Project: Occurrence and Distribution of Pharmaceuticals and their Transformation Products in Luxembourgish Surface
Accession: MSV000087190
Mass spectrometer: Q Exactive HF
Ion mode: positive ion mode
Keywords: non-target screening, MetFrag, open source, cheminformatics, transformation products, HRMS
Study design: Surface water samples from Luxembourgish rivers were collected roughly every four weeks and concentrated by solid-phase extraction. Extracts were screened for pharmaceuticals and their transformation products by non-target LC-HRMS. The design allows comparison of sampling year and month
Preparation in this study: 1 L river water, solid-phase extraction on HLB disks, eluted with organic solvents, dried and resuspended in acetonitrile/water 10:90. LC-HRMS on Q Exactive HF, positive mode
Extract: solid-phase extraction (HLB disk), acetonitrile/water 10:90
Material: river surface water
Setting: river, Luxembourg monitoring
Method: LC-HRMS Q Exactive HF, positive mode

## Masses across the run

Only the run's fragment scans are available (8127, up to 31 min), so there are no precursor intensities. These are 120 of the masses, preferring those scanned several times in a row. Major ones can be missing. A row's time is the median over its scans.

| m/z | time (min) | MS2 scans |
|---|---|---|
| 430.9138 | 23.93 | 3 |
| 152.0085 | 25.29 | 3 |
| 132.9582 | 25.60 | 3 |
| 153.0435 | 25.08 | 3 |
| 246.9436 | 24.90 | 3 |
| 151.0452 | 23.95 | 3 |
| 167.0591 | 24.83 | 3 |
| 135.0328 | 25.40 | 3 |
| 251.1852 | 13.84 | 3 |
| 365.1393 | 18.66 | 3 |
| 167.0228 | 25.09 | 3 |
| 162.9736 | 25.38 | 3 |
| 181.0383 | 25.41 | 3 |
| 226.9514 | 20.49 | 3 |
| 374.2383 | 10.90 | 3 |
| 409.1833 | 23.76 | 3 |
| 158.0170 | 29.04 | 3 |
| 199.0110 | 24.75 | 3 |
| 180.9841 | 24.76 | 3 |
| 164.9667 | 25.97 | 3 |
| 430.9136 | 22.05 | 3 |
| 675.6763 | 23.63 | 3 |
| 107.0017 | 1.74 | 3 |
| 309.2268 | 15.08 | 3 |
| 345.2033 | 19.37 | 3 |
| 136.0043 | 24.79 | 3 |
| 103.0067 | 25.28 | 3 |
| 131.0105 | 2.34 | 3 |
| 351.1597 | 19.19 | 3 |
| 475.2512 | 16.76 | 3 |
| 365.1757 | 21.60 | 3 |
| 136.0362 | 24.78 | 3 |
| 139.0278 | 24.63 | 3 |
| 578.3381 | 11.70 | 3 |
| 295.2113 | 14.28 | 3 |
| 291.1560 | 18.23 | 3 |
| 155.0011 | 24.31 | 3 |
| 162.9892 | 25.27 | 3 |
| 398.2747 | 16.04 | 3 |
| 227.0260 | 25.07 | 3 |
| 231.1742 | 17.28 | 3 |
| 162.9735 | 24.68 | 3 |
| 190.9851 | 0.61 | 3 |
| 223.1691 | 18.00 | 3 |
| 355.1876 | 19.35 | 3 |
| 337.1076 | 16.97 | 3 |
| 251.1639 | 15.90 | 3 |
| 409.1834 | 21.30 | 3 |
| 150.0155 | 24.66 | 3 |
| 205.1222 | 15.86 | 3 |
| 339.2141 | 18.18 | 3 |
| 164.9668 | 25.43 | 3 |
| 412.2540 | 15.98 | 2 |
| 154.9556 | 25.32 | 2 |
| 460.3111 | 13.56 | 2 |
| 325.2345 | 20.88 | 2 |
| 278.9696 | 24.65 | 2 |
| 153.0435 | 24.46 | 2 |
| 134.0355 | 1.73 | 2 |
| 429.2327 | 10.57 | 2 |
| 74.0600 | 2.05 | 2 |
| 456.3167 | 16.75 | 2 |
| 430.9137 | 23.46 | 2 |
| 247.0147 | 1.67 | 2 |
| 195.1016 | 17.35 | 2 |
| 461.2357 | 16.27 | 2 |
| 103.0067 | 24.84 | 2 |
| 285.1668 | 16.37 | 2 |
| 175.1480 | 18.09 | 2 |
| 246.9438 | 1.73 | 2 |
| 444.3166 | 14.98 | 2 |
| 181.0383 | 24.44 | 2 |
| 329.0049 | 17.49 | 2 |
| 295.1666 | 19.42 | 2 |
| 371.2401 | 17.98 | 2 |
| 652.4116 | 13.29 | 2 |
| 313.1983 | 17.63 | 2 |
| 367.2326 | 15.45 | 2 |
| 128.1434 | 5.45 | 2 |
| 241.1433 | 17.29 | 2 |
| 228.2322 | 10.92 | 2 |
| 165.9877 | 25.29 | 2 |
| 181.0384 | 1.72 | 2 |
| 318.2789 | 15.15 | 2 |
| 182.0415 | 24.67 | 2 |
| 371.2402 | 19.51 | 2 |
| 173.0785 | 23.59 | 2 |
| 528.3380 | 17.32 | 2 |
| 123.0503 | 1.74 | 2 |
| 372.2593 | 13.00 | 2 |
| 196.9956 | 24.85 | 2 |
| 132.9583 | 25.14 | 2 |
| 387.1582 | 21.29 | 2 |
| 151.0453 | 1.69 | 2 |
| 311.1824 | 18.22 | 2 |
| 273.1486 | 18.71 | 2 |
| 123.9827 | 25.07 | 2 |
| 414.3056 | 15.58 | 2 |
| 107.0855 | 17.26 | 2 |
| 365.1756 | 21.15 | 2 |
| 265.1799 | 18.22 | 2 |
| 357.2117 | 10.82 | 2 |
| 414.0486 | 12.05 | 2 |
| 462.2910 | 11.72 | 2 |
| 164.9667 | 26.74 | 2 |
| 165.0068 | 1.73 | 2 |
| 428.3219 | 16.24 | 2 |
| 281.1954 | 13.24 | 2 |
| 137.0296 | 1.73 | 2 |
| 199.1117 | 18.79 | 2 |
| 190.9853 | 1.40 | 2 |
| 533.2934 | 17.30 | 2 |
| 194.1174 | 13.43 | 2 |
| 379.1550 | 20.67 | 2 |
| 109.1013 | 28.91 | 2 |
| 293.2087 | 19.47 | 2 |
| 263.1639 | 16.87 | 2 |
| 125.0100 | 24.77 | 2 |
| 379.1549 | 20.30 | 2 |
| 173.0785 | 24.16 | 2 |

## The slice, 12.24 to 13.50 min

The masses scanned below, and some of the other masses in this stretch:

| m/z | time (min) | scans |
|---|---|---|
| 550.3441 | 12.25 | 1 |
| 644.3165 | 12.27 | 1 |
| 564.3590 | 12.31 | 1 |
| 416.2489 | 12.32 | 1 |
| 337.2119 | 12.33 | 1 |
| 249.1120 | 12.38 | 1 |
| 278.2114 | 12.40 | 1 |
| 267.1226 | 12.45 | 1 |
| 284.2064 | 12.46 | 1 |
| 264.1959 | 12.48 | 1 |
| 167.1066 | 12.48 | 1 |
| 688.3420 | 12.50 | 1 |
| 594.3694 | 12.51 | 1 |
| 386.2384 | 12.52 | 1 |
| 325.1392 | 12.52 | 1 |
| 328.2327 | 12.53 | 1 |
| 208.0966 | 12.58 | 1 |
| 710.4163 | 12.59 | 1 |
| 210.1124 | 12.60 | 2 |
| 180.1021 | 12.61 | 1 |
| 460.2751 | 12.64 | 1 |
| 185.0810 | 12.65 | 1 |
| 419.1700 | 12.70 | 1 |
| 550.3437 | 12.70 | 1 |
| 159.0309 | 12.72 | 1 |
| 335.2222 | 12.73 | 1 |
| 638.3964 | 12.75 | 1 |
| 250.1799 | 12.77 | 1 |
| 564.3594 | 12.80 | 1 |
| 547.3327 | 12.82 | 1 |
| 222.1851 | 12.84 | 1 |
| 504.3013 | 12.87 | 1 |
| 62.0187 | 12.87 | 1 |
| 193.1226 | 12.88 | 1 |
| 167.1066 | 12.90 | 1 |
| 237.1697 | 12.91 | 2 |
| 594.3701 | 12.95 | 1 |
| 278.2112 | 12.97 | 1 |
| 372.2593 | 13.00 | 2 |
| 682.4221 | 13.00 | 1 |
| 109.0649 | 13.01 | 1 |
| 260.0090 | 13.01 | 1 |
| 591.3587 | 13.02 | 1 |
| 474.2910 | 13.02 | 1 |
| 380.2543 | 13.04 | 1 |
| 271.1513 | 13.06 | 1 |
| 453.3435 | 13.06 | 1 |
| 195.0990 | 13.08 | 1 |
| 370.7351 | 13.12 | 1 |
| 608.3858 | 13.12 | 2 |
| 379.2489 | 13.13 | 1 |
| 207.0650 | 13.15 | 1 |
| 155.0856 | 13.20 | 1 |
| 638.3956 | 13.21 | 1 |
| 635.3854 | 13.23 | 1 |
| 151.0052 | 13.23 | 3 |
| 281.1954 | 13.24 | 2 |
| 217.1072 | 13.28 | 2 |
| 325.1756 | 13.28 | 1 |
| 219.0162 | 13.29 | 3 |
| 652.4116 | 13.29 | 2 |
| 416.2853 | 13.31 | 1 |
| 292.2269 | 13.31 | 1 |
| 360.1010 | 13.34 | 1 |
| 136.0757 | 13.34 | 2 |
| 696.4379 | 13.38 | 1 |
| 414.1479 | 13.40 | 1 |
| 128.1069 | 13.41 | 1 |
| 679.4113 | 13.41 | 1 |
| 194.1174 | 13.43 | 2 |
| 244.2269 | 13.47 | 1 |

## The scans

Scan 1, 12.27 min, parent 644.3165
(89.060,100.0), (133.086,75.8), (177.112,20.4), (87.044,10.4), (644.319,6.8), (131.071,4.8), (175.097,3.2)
Tentatively O=S(=O)(O)OCCOCCOCCOCCOCCOCCOCCOCCOCCOCCOCCOCCO (C24H50O16S, [M+NH4]+).
Chance of each structure for C24H50O16S [M+NH4]+: O=S(=O)(O)OCCOCCOCCOCCOCCOCCOCCOCCOCCOCCOCCOCCO: 0.62; something else: 0.38
Peak formulas, by exact mass: 87.044 = C4H7O2+; 89.060 = C4H9O2+; 131.071 = C6H11O3+; 133.086 = C6H13O3+; 177.112 = C8H17O4+; 644.319 = C24H54NO16S+ precursor

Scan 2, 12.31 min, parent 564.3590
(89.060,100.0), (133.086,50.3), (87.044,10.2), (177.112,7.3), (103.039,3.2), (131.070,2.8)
C24H50O13, [M+NH4]+: dodecaethylene glycol or an isomer (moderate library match). OCCOCCOCCOCCOCCOCCOCCOCCOCCOCCOCCOCCO. (Organooxygen compounds).
Peak formulas, by exact mass: 87.044 = C4H7O2+; 89.060 = C4H9O2+; 131.070 = C6H11O3+; 133.086 = C6H13O3+; 177.112 = C8H17O4+

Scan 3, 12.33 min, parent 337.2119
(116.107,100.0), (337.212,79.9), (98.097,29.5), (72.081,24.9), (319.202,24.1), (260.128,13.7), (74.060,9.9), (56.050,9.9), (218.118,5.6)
Level 2: Acebutolol | C18H28N2O4 | [M+H]+ | c1c(NC(=O)CCC)ccc(OCC(O)CNC(C)C)c1C(C)=O. Compound class: Organooxygen compounds.
Peak formulas, by exact mass: 56.050 = C3H6N+; 72.081 = C4H10N+; 74.060 = C3H8NO+; 98.097 = C6H12N+; 116.107 = C6H14NO+; 218.118 = C13H16NO2+; 260.128 = C15H18NO3+; 319.202 = C18H27N2O3+ (loss of H2O); 337.212 = C18H29N2O4+ precursor

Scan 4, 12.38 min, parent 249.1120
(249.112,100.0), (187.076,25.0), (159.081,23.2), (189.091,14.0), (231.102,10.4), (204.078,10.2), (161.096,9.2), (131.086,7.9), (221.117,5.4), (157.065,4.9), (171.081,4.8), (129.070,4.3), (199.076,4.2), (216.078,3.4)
Composition C14H17O4+; not identified further.
Peak formulas, by exact mass: 129.070 = C10H9+; 131.086 = C10H11+; 157.065 = C11H9O+ (loss of C3H8O3); 159.081 = C11H11O+ (loss of C3H6O3); 161.096 = C11H13O+ (loss of C3H4O3); 171.081 = C12H11O+ (loss of C2H6O3); 187.076 = C12H11O2+ (loss of C2H6O2); 189.091 = C12H13O2+ (loss of C2H4O2); 199.076 = C13H11O2+; 204.078 = C12H12O3+•; 216.078 = C13H12O3+•; 221.117 = C13H17O3+ (loss of CO); 231.102 = C14H15O3+ (loss of H2O); 249.112 = C14H17O4+ precursor

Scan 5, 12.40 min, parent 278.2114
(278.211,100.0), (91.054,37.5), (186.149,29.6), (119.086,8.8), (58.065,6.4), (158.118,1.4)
C17H28NO2+; most likely C17H28NO2 as [M]+. No structure assigned. Class: Benzene and substituted derivatives.
Chance of each structure for C17H28NO2 [M]+: C[N+](C)(CCCCCCCC(=O)O)Cc1ccccc1 (in silico): 0.24; something else: 0.76
Peak formulas, by exact mass: 58.065 = C3H8N+; 91.054 = C7H7+; 119.086 = C9H11+; 186.149 = C10H20NO2+ (loss of C7H8); 278.211 = C17H28NO2+ precursor

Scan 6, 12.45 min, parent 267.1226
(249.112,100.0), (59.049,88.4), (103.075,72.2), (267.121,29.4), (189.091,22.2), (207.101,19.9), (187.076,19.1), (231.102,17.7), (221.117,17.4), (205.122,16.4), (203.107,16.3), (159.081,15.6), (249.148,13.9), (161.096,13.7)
Composition C14H19O5+; not identified further.
Peak formulas, by exact mass: 59.049 = C3H7O+; 103.075 = C5H11O2+; 159.081 = C11H11O+; 161.096 = C11H13O+; 187.076 = C12H11O2+; 189.091 = C12H13O2+ (loss of C2H6O3); 203.107 = C13H15O2+ (loss of CH2O2 + H2O); 205.122 = C13H17O2+ (loss of CH2O3); 207.101 = C12H15O3+ (loss of C2H4O2); 221.117 = C13H17O3+ (loss of CH2O2); 231.102 = C14H15O3+ (loss of 2 H2O); 249.112 = C14H17O4+ (loss of H2O); 267.121 = C14H19O5+ precursor

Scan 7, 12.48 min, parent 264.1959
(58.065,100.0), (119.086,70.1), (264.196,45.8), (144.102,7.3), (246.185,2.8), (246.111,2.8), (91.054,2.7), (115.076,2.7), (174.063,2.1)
Composition C16H26NO2+; not identified further.
Peak formulas, by exact mass: 58.065 = C3H8N+; 119.086 = C9H11+; 144.102 = C7H14NO2+; 264.196 = C16H26NO2+ precursor

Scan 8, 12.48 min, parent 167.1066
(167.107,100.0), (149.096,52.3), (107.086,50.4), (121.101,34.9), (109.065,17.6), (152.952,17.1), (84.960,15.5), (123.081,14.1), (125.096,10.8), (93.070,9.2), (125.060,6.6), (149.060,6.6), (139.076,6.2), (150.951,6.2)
Composition C10H15O2+; not identified further.
Peak formulas, by exact mass: 93.070 = C7H9+ (loss of C3H6O2); 107.086 = C8H11+ (loss of C2H4O2); 109.065 = C7H9O+ (loss of C3H6O); 121.101 = C9H13+ (loss of CH2O2); 123.081 = C8H11O+ (loss of C2H4O); 125.060 = C7H9O2+ (loss of C3H6); 125.096 = C8H13O+ (loss of C2H2O); 139.076 = C8H11O2+ (loss of C2H4); 149.096 = C10H13O+ (loss of H2O); 167.107 = C10H15O2+ precursor

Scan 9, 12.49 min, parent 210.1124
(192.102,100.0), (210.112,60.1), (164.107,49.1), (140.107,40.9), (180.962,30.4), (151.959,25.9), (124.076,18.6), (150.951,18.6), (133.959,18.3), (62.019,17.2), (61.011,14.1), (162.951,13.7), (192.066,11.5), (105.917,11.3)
Composition C11H16NO3+; not identified further.
Peak formulas, by exact mass: 124.076 = C7H10NO+ (loss of C4H6O2); 140.107 = C8H14NO+ (loss of C3H2O2); 164.107 = C10H14NO+ (loss of CH2O2); 192.102 = C11H14NO2+ (loss of H2O); 210.112 = C11H16NO3+ precursor

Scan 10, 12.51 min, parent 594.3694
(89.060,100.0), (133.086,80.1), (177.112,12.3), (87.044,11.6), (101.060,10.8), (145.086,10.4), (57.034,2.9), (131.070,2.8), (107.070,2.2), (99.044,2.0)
C25H56NO14+; most likely C25H52O14 as [M+NH4]+. No structure assigned. Class: Glycerolipids.
Chance of each structure for C25H52O14 [M+NH4]+: OCCOCCOCCOCCOCCOCCOCC(O)COCCOCCOCCOCCOCCO (in silico): 0.07; OCCOCCOCCOCCOCCOCCOCCOCCOCCOCCOCCOCC(O)CO (in silico): 0.05; COC(O)COCCOCCOCCOCCOCCOCCOCCOCCOCCOCCOCCO: 0.04; OCCOCCOCCOCCOCCOCCOCCOCC(O)COCCOCCOCCOCCO (in silico): 0.03; something else: 0.81
Peak formulas, by exact mass: 87.044 = C4H7O2+; 89.060 = C4H9O2+; 101.060 = C5H9O2+; 133.086 = C6H13O3+; 145.086 = C7H13O3+; 177.112 = C8H17O4+

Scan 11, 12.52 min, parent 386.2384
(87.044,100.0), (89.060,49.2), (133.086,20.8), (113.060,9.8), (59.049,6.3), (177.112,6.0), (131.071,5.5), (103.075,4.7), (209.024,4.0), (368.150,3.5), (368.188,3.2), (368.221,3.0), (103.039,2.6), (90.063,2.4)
C16H36NO9+; most likely C16H32O9 as [M+NH4]+. No structure assigned.
Chance of each structure for C16H32O9 [M+NH4]+: CC(=O)OCCOCCOCCOCCOCCOCCOCCO (in silico): 0.07; COC(=O)CCOCCOCCOCCOCCOCCOCCO: 0.03; something else: 0.90
Peak formulas, by exact mass: 59.049 = C3H7O+; 87.044 = C4H7O2+; 89.060 = C4H9O2+; 103.075 = C5H11O2+; 113.060 = C6H9O2+; 131.071 = C6H11O3+; 133.086 = C6H13O3+; 177.112 = C8H17O4+

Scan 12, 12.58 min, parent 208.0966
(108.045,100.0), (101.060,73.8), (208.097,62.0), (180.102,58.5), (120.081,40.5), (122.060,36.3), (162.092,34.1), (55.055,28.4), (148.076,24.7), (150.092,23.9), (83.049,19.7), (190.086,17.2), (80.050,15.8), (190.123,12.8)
Composition C11H14NO3+; not identified further.
Chance of each structure: 5-[2-formyl-5-(hydroxymethyl)pyrrol-1-yl]pentanoic acid, O=Cc1ccc(CO)n1CCCCC(=O)O as [M+H-H2O]+ (in silico): 0.06; CC(C)C1C(=O)OCc2ccc(C=O)n21 as [M+H]+: 0.06; CC(CC(=O)O)Cn1c(C=O)ccc1CO as [M+H-H2O]+ (in silico): 0.03; something else: 0.85
Peak formulas, by exact mass: 55.055 = C4H7+; 80.050 = C5H6N+; 83.049 = C5H7O+; 101.060 = C5H9O2+; 108.045 = C6H6NO+; 120.081 = C8H10N+ (loss of C3H4O3); 122.060 = C7H8NO+ (loss of C4H6O2); 148.076 = C9H10NO+ (loss of C2H4O2); 150.092 = C9H12NO+ (loss of C2H2O2); 162.092 = C10H12NO+ (loss of CH2O2); 180.102 = C10H14NO2+ (loss of CO); 190.086 = C11H12NO2+ (loss of H2O); 208.097 = C11H14NO3+ precursor

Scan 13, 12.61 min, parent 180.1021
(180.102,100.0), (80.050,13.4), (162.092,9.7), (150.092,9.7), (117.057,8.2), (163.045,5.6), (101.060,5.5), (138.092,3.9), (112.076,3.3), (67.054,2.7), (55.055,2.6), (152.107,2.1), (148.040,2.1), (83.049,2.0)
Composition C10H14NO2+; not identified further.
Peak formulas, by exact mass: 55.055 = C4H7+; 67.054 = C5H7+; 80.050 = C5H6N+; 83.049 = C5H7O+ (loss of C5H7NO); 101.060 = C5H9O2+ (loss of C5H5N); 112.076 = C6H10NO+ (loss of C4H4O); 117.057 = C8H7N+•; 138.092 = C8H12NO+ (loss of C2H2O); 150.092 = C9H12NO+ (loss of CH2O); 152.107 = C9H14NO+ (loss of CO); 162.092 = C10H12NO+ (loss of H2O); 180.102 = C10H14NO2+ precursor

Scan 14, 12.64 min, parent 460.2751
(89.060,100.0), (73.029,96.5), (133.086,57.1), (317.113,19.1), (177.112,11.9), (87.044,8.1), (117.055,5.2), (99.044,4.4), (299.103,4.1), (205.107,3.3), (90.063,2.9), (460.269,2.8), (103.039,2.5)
C19H42NO11+; most likely C19H38O11 as [M+NH4]+. No structure assigned. Class: Carboxylic acids and derivatives.
Chance of each structure for C19H38O11 [M+NH4]+: O=COCCOCCOCCOCCOCCOCCOCCOCCOCCO (in silico): 0.21; something else: 0.79
Peak formulas, by exact mass: 73.029 = C3H5O2+; 87.044 = C4H7O2+; 89.060 = C4H9O2+; 99.044 = C5H7O2+; 117.055 = C5H9O3+; 133.086 = C6H13O3+; 177.112 = C8H17O4+

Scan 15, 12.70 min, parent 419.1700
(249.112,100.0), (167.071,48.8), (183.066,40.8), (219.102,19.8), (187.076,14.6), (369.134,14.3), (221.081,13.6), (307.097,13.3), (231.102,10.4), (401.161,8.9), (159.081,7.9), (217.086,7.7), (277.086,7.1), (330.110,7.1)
C22H27O8+; most likely C22H26O8 as [M+H]+. No structure assigned.
Chance of each structure for C22H26O8 [M+H]+: syringaresinol, COc1cc(C2OCC3C(c4cc(OC)c(O)c(OC)c4)OCC23)cc(OC)c1O: 0.08; COc1cc2c(c(OC)c1O)C1c3c(cc(OC)c(O)c3OC)OCC(C2)C1CO: 0.06; something else: 0.86
Peak formulas, by exact mass: 159.081 = C11H11O+; 167.071 = C9H11O3+; 183.066 = C9H11O4+; 187.076 = C12H11O2+; 217.086 = C13H13O3+; 219.102 = C13H15O3+; 221.081 = C12H13O4+; 231.102 = C14H15O3+; 249.112 = C14H17O4+; 307.097 = C19H15O4+; 369.134 = C21H21O6+; 401.161 = C22H25O7+ (loss of H2O)

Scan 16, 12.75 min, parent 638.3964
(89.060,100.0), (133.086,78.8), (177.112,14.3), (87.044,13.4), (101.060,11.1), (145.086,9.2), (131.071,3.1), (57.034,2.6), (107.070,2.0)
C27H60NO15+; most likely C27H56O15 as [M+NH4]+. No structure assigned. Class: Glycerolipids.
Chance of each structure for C27H56O15 [M+NH4]+: OCCOCCOCCOCCOCCOCCOCCOCCOCCOCCOCCOCOCCOCCO: 0.11; OCCOCCOCCOCCOCCOCCOCC(O)COCCOCCOCCOCCOCCOCCO (in silico): 0.10; something else: 0.79
Peak formulas, by exact mass: 87.044 = C4H7O2+; 89.060 = C4H9O2+; 101.060 = C5H9O2+; 133.086 = C6H13O3+; 145.086 = C7H13O3+; 177.112 = C8H17O4+

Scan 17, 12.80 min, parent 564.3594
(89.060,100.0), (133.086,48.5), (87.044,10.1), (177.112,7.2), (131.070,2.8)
Level 3: C24H50O13 | [M+NH4]+ | dodecaethylene glycol or isomer | O(CCOCCO)CCOCCOCCOCCOCCOCCOCCOCCOCCOCCO. (Organic oxygen compounds / Organooxygen compounds).
Peak formulas, by exact mass: 87.044 = C4H7O2+; 89.060 = C4H9O2+; 131.070 = C6H11O3+; 133.086 = C6H13O3+; 177.112 = C8H17O4+

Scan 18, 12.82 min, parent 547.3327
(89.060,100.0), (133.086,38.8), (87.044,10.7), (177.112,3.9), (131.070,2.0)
Comes out with scan 17, and the two masses fit one molecule, C24H50O13, as [M+NH4]+ there and [M+H]+ here. [M+H]+ of C24H50O13, probably dodecaethylene glycol, OCCOCCOCCOCCOCCOCCOCCOCCOCCOCCOCCOCCO. Class: Organooxygen compounds.
Chance of each structure for C24H50O13 [M+H]+: dodecaethylene glycol, OCCOCCOCCOCCOCCOCCOCCOCCOCCOCCOCCOCCO: 0.84; something else: 0.16
Peak formulas, by exact mass: 87.044 = C4H7O2+; 89.060 = C4H9O2+; 133.086 = C6H13O3+

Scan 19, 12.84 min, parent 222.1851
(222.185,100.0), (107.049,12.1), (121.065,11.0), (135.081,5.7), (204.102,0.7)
Composition C14H24NO+; not identified further. Class: Benzene and substituted derivatives.
Peak formulas, by exact mass: 107.049 = C7H7O+; 121.065 = C8H9O+; 135.081 = C9H11O+ (loss of C5H13N); 222.185 = C14H24NO+ precursor

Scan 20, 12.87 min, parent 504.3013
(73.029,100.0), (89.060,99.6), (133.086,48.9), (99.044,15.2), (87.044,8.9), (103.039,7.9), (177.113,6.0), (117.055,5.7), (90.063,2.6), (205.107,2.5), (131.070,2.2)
C21H46NO12+; most likely C21H42O12 as [M+NH4]+. No structure assigned. Class: Carboxylic acids and derivatives.
Peak formulas, by exact mass: 73.029 = C3H5O2+; 87.044 = C4H7O2+; 89.060 = C4H9O2+; 99.044 = C5H7O2+; 103.039 = C4H7O3+; 117.055 = C5H9O3+; 133.086 = C6H13O3+; 177.113 = C8H17O4+

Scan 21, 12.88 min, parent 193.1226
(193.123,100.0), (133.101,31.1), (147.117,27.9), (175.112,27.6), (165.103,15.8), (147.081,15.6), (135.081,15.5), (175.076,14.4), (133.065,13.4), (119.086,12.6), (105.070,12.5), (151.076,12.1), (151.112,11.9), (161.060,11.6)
Composition C12H17O2+; not identified further.
Peak formulas, by exact mass: 105.070 = C8H9+ (loss of C4H8O2); 119.086 = C9H11+ (loss of C3H6O2); 133.065 = C9H9O+ (loss of C3H8O); 133.101 = C10H13+ (loss of C2H4O2); 135.081 = C9H11O+ (loss of C3H6O); 147.081 = C10H11O+ (loss of C2H6O); 147.117 = C11H15+ (loss of CH2O2); 151.076 = C9H11O2+ (loss of C3H6); 151.112 = C10H15O+ (loss of C2H2O); 175.112 = C12H15O+ (loss of H2O); 193.123 = C12H17O2+ precursor

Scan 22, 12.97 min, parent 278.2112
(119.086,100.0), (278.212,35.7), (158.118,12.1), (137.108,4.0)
Composition C17H28NO2+; not identified further.
Chance of each structure for C17H28NO2 [M]+: CCc1ccc(C[N+](C)(C)CCCCCC(=O)O)cc1 (in silico): 0.15; something else: 0.85
Peak formulas, by exact mass: 119.086 = C9H11+; 158.118 = C8H16NO2+; 278.212 = C17H28NO2+ precursor

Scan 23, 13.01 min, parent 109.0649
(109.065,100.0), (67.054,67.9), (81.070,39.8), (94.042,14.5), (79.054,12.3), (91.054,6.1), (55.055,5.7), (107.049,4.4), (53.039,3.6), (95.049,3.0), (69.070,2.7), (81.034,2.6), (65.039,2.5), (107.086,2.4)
Composition C7H9O+; not identified further.
Peak formulas, by exact mass: 53.039 = C4H5+ (loss of C3H4O); 55.055 = C4H7+ (loss of C3H2O); 67.054 = C5H7+ (loss of C2H2O); 79.054 = C6H7+ (loss of CH2O); 81.070 = C6H9+ (loss of CO); 91.054 = C7H7+ (loss of H2O); 94.042 = C6H6O+•; 95.049 = C6H7O+ (loss of CH2); 109.065 = C7H9O+ precursor

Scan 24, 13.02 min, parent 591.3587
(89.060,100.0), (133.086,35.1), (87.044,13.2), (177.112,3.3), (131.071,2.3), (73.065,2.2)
Formula C26H54O14, ion [M+H]+. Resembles HO-PEG13-OH (OCCOCCOCCOCCOCCOCCOCCOCCOCCOCCOCCOCCOCCO) but not peak for peak; possibly an isomer.
Peak formulas, by exact mass: 87.044 = C4H7O2+; 89.060 = C4H9O2+; 131.071 = C6H11O3+; 133.086 = C6H13O3+; 177.112 = C8H17O4+

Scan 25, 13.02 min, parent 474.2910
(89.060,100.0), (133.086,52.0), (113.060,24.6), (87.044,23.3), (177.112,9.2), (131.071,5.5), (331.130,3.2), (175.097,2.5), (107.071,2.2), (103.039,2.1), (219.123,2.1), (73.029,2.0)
C20H44NO11+; most likely C20H40O11 as [M+NH4]+. No structure assigned.
Chance of each structure for C20H40O11 [M+NH4]+: O=C(O)CCCOCCOCCOCCOCCOCCOCCOCCOCCO (in silico): 0.07; COC(=O)CCOCCOCCOCCOCCOCCOCCOCCOCCO: 0.06; something else: 0.87
Peak formulas, by exact mass: 87.044 = C4H7O2+; 89.060 = C4H9O2+; 113.060 = C6H9O2+; 131.071 = C6H11O3+; 133.086 = C6H13O3+; 177.112 = C8H17O4+

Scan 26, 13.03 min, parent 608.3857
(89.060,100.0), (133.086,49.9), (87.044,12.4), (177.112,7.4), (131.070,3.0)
Level 3: C26H54O14 | [M+NH4]+ | HO-PEG13-OH or isomer | OCCOCCOCCOCCOCCOCCOCCOCCOCCOCCOCCOCCOCCO.
Peak formulas, by exact mass: 87.044 = C4H7O2+; 89.060 = C4H9O2+; 133.086 = C6H13O3+; 177.112 = C8H17O4+

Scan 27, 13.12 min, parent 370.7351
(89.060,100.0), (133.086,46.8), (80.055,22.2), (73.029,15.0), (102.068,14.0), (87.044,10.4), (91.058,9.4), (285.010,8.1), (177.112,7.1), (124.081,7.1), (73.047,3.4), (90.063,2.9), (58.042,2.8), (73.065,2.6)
By mass alone: 133.086 C6H13O3+, 89.060 C4H9O2+, 87.044 C4H7O2+, 73.029 C3H5O2+.

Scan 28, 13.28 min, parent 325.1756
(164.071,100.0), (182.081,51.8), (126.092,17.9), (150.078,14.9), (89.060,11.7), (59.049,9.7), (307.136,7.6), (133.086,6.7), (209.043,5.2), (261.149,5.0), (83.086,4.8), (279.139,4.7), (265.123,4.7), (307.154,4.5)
Tentative composition C16H25N2O5+.
Peak formulas, by exact mass: 59.049 = C3H7O+; 83.086 = C6H11+; 89.060 = C4H9O2+; 126.092 = C7H12NO+; 133.086 = C6H13O3+; 164.071 = C9H10NO2+; 182.081 = C9H12NO3+

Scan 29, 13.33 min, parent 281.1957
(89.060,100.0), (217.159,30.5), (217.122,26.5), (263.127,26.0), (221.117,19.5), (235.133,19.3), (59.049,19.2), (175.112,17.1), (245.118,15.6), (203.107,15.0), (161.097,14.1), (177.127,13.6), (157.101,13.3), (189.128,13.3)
Composition C13H29O6+; not identified further. This scan alone may not settle the call.

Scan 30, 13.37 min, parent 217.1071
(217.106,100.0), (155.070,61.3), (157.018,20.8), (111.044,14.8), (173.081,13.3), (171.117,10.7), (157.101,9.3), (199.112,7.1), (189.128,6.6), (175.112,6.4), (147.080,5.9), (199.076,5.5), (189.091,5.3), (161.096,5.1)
By mass alone: 155.070 C8H11O3+, 111.044 C6H7O2+.

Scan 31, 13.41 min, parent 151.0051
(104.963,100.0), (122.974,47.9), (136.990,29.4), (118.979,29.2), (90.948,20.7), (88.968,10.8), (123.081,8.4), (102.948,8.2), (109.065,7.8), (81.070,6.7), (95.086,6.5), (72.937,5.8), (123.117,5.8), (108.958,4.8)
Reads as inorganic or metal-containing ion.

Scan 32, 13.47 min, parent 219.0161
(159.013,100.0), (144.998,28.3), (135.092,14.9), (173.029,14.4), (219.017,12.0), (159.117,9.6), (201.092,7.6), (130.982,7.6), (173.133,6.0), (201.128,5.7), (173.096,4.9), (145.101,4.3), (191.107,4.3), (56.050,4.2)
No annotation.

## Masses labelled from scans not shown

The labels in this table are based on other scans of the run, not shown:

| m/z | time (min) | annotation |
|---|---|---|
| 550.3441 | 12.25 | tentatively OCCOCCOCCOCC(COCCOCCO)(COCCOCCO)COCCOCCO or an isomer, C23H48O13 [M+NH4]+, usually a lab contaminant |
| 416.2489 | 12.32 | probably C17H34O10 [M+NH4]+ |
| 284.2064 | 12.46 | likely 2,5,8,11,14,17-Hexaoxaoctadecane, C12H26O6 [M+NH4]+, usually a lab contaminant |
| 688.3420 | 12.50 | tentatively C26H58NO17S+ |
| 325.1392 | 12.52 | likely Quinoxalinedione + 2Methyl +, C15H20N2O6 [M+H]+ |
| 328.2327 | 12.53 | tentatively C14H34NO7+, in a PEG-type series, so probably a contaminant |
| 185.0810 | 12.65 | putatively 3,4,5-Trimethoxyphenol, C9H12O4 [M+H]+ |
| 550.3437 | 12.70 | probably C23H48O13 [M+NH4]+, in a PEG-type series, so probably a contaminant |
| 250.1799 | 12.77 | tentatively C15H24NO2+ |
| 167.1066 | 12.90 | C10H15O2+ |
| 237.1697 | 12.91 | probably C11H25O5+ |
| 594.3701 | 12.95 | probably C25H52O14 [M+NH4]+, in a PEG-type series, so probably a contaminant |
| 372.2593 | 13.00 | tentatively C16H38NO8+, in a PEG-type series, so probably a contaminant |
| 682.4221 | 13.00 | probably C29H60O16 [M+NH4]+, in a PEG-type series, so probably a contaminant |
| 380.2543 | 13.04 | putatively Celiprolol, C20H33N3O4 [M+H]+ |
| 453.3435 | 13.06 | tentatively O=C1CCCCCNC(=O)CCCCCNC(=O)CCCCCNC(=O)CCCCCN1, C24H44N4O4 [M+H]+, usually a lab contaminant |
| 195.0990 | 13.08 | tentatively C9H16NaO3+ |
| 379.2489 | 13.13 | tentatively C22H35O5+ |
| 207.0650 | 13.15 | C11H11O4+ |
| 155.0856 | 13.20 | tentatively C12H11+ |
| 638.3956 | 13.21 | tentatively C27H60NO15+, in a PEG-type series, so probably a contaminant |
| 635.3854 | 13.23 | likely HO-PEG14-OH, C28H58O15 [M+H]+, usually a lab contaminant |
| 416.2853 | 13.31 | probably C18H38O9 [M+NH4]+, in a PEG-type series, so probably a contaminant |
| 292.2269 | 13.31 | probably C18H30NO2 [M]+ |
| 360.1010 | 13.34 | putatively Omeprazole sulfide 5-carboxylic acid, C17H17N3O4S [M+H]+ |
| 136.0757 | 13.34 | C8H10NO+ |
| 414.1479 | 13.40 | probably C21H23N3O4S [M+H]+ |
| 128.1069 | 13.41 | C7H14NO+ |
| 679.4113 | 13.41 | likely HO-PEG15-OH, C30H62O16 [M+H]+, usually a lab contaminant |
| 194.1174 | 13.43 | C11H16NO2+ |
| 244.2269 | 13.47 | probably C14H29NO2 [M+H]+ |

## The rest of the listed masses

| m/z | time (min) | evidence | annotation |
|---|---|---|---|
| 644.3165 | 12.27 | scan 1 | tentatively O=S(=O)(O)OCCOCCOCCOCCOCCOCCOCCOCCOCCOCCOCCOCCO, C24H50O16S [M+NH4]+, usually a lab contaminant |
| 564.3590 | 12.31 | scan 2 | tentatively dodecaethylene glycol or an isomer, C24H50O13 [M+NH4]+, usually a lab contaminant |
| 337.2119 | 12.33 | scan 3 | putatively Acebutolol, C18H28N2O4 [M+H]+ |
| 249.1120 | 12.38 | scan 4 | C14H17O4+ |
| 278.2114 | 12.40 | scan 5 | probably C17H28NO2 [M]+ |
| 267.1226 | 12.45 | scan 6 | C14H19O5+ |
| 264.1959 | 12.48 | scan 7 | C16H26NO2+ |
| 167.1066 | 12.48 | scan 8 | C10H15O2+ |
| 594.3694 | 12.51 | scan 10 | probably C25H52O14 [M+NH4]+, in a PEG-type series, so probably a contaminant |
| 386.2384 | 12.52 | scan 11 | probably C16H32O9 [M+NH4]+ |
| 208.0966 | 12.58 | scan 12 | C11H14NO3+ |
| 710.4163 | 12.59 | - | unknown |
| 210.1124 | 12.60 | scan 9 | C11H16NO3+ |
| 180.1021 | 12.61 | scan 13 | C10H14NO2+ |
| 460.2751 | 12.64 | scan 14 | probably C19H38O11 [M+NH4]+ |
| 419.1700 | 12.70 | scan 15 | probably C22H26O8 [M+H]+ |
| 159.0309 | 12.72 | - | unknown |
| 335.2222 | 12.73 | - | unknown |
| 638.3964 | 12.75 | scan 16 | probably C27H56O15 [M+NH4]+, in a PEG-type series, so probably a contaminant |
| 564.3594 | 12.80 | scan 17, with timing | probably [M+NH4]+ of the molecule that gives 547.3327 (likely dodecaethylene glycol), usually a lab contaminant |
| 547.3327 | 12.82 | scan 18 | likely dodecaethylene glycol, C24H50O13 [M+H]+, usually a lab contaminant |
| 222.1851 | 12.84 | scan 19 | C14H24NO+ |
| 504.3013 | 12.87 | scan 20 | probably C21H42O12 [M+NH4]+ |
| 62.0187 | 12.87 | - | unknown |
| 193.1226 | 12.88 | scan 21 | C12H17O2+ |
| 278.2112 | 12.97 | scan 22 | C17H28NO2+ |
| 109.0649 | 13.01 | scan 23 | C7H9O+ |
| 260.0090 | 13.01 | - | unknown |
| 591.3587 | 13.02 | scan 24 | tentatively HO-PEG13-OH or an isomer, C26H54O14 [M+H]+, usually a lab contaminant |
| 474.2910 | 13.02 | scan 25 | probably C20H40O11 [M+NH4]+ |
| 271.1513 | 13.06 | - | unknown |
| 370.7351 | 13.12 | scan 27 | unknown |
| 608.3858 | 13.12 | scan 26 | tentatively HO-PEG13-OH or an isomer, C26H54O14 [M+NH4]+, usually a lab contaminant |
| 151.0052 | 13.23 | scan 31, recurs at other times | probably an inorganic or metal-containing ion (perhaps background, or a peak's tail) |
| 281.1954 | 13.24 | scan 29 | probably C13H29O6+ |
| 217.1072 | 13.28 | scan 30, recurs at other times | unknown (perhaps background, or a peak's tail) |
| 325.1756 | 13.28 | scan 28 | tentatively C16H25N2O5+ |
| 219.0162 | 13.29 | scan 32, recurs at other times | unknown (perhaps background, or a peak's tail) |
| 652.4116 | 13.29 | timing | probably [M+NH4]+ of the molecule that gives 635.3854 (likely HO-PEG14-OH), usually a lab contaminant |
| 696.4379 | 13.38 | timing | probably [M+NH4]+ of the molecule that gives 679.4113 (likely HO-PEG15-OH), usually a lab contaminant |

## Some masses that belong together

- At 12.82 min, 2 masses probably come from one molecule, likely dodecaethylene glycol (C24H50O13), usually a lab contaminant: 547.3327 [M+H]+ and 564.3594 [M+NH4]+.
- At 13.23 min, 2 masses probably come from one molecule, likely HO-PEG14-OH (C28H58O15), usually a lab contaminant: 635.3854 [M+H]+ and 652.4116 [M+NH4]+.
- At 13.41 min, 2 masses probably come from one molecule, likely HO-PEG15-OH (C30H62O16), usually a lab contaminant: 679.4113 [M+H]+ and 696.4379 [M+NH4]+.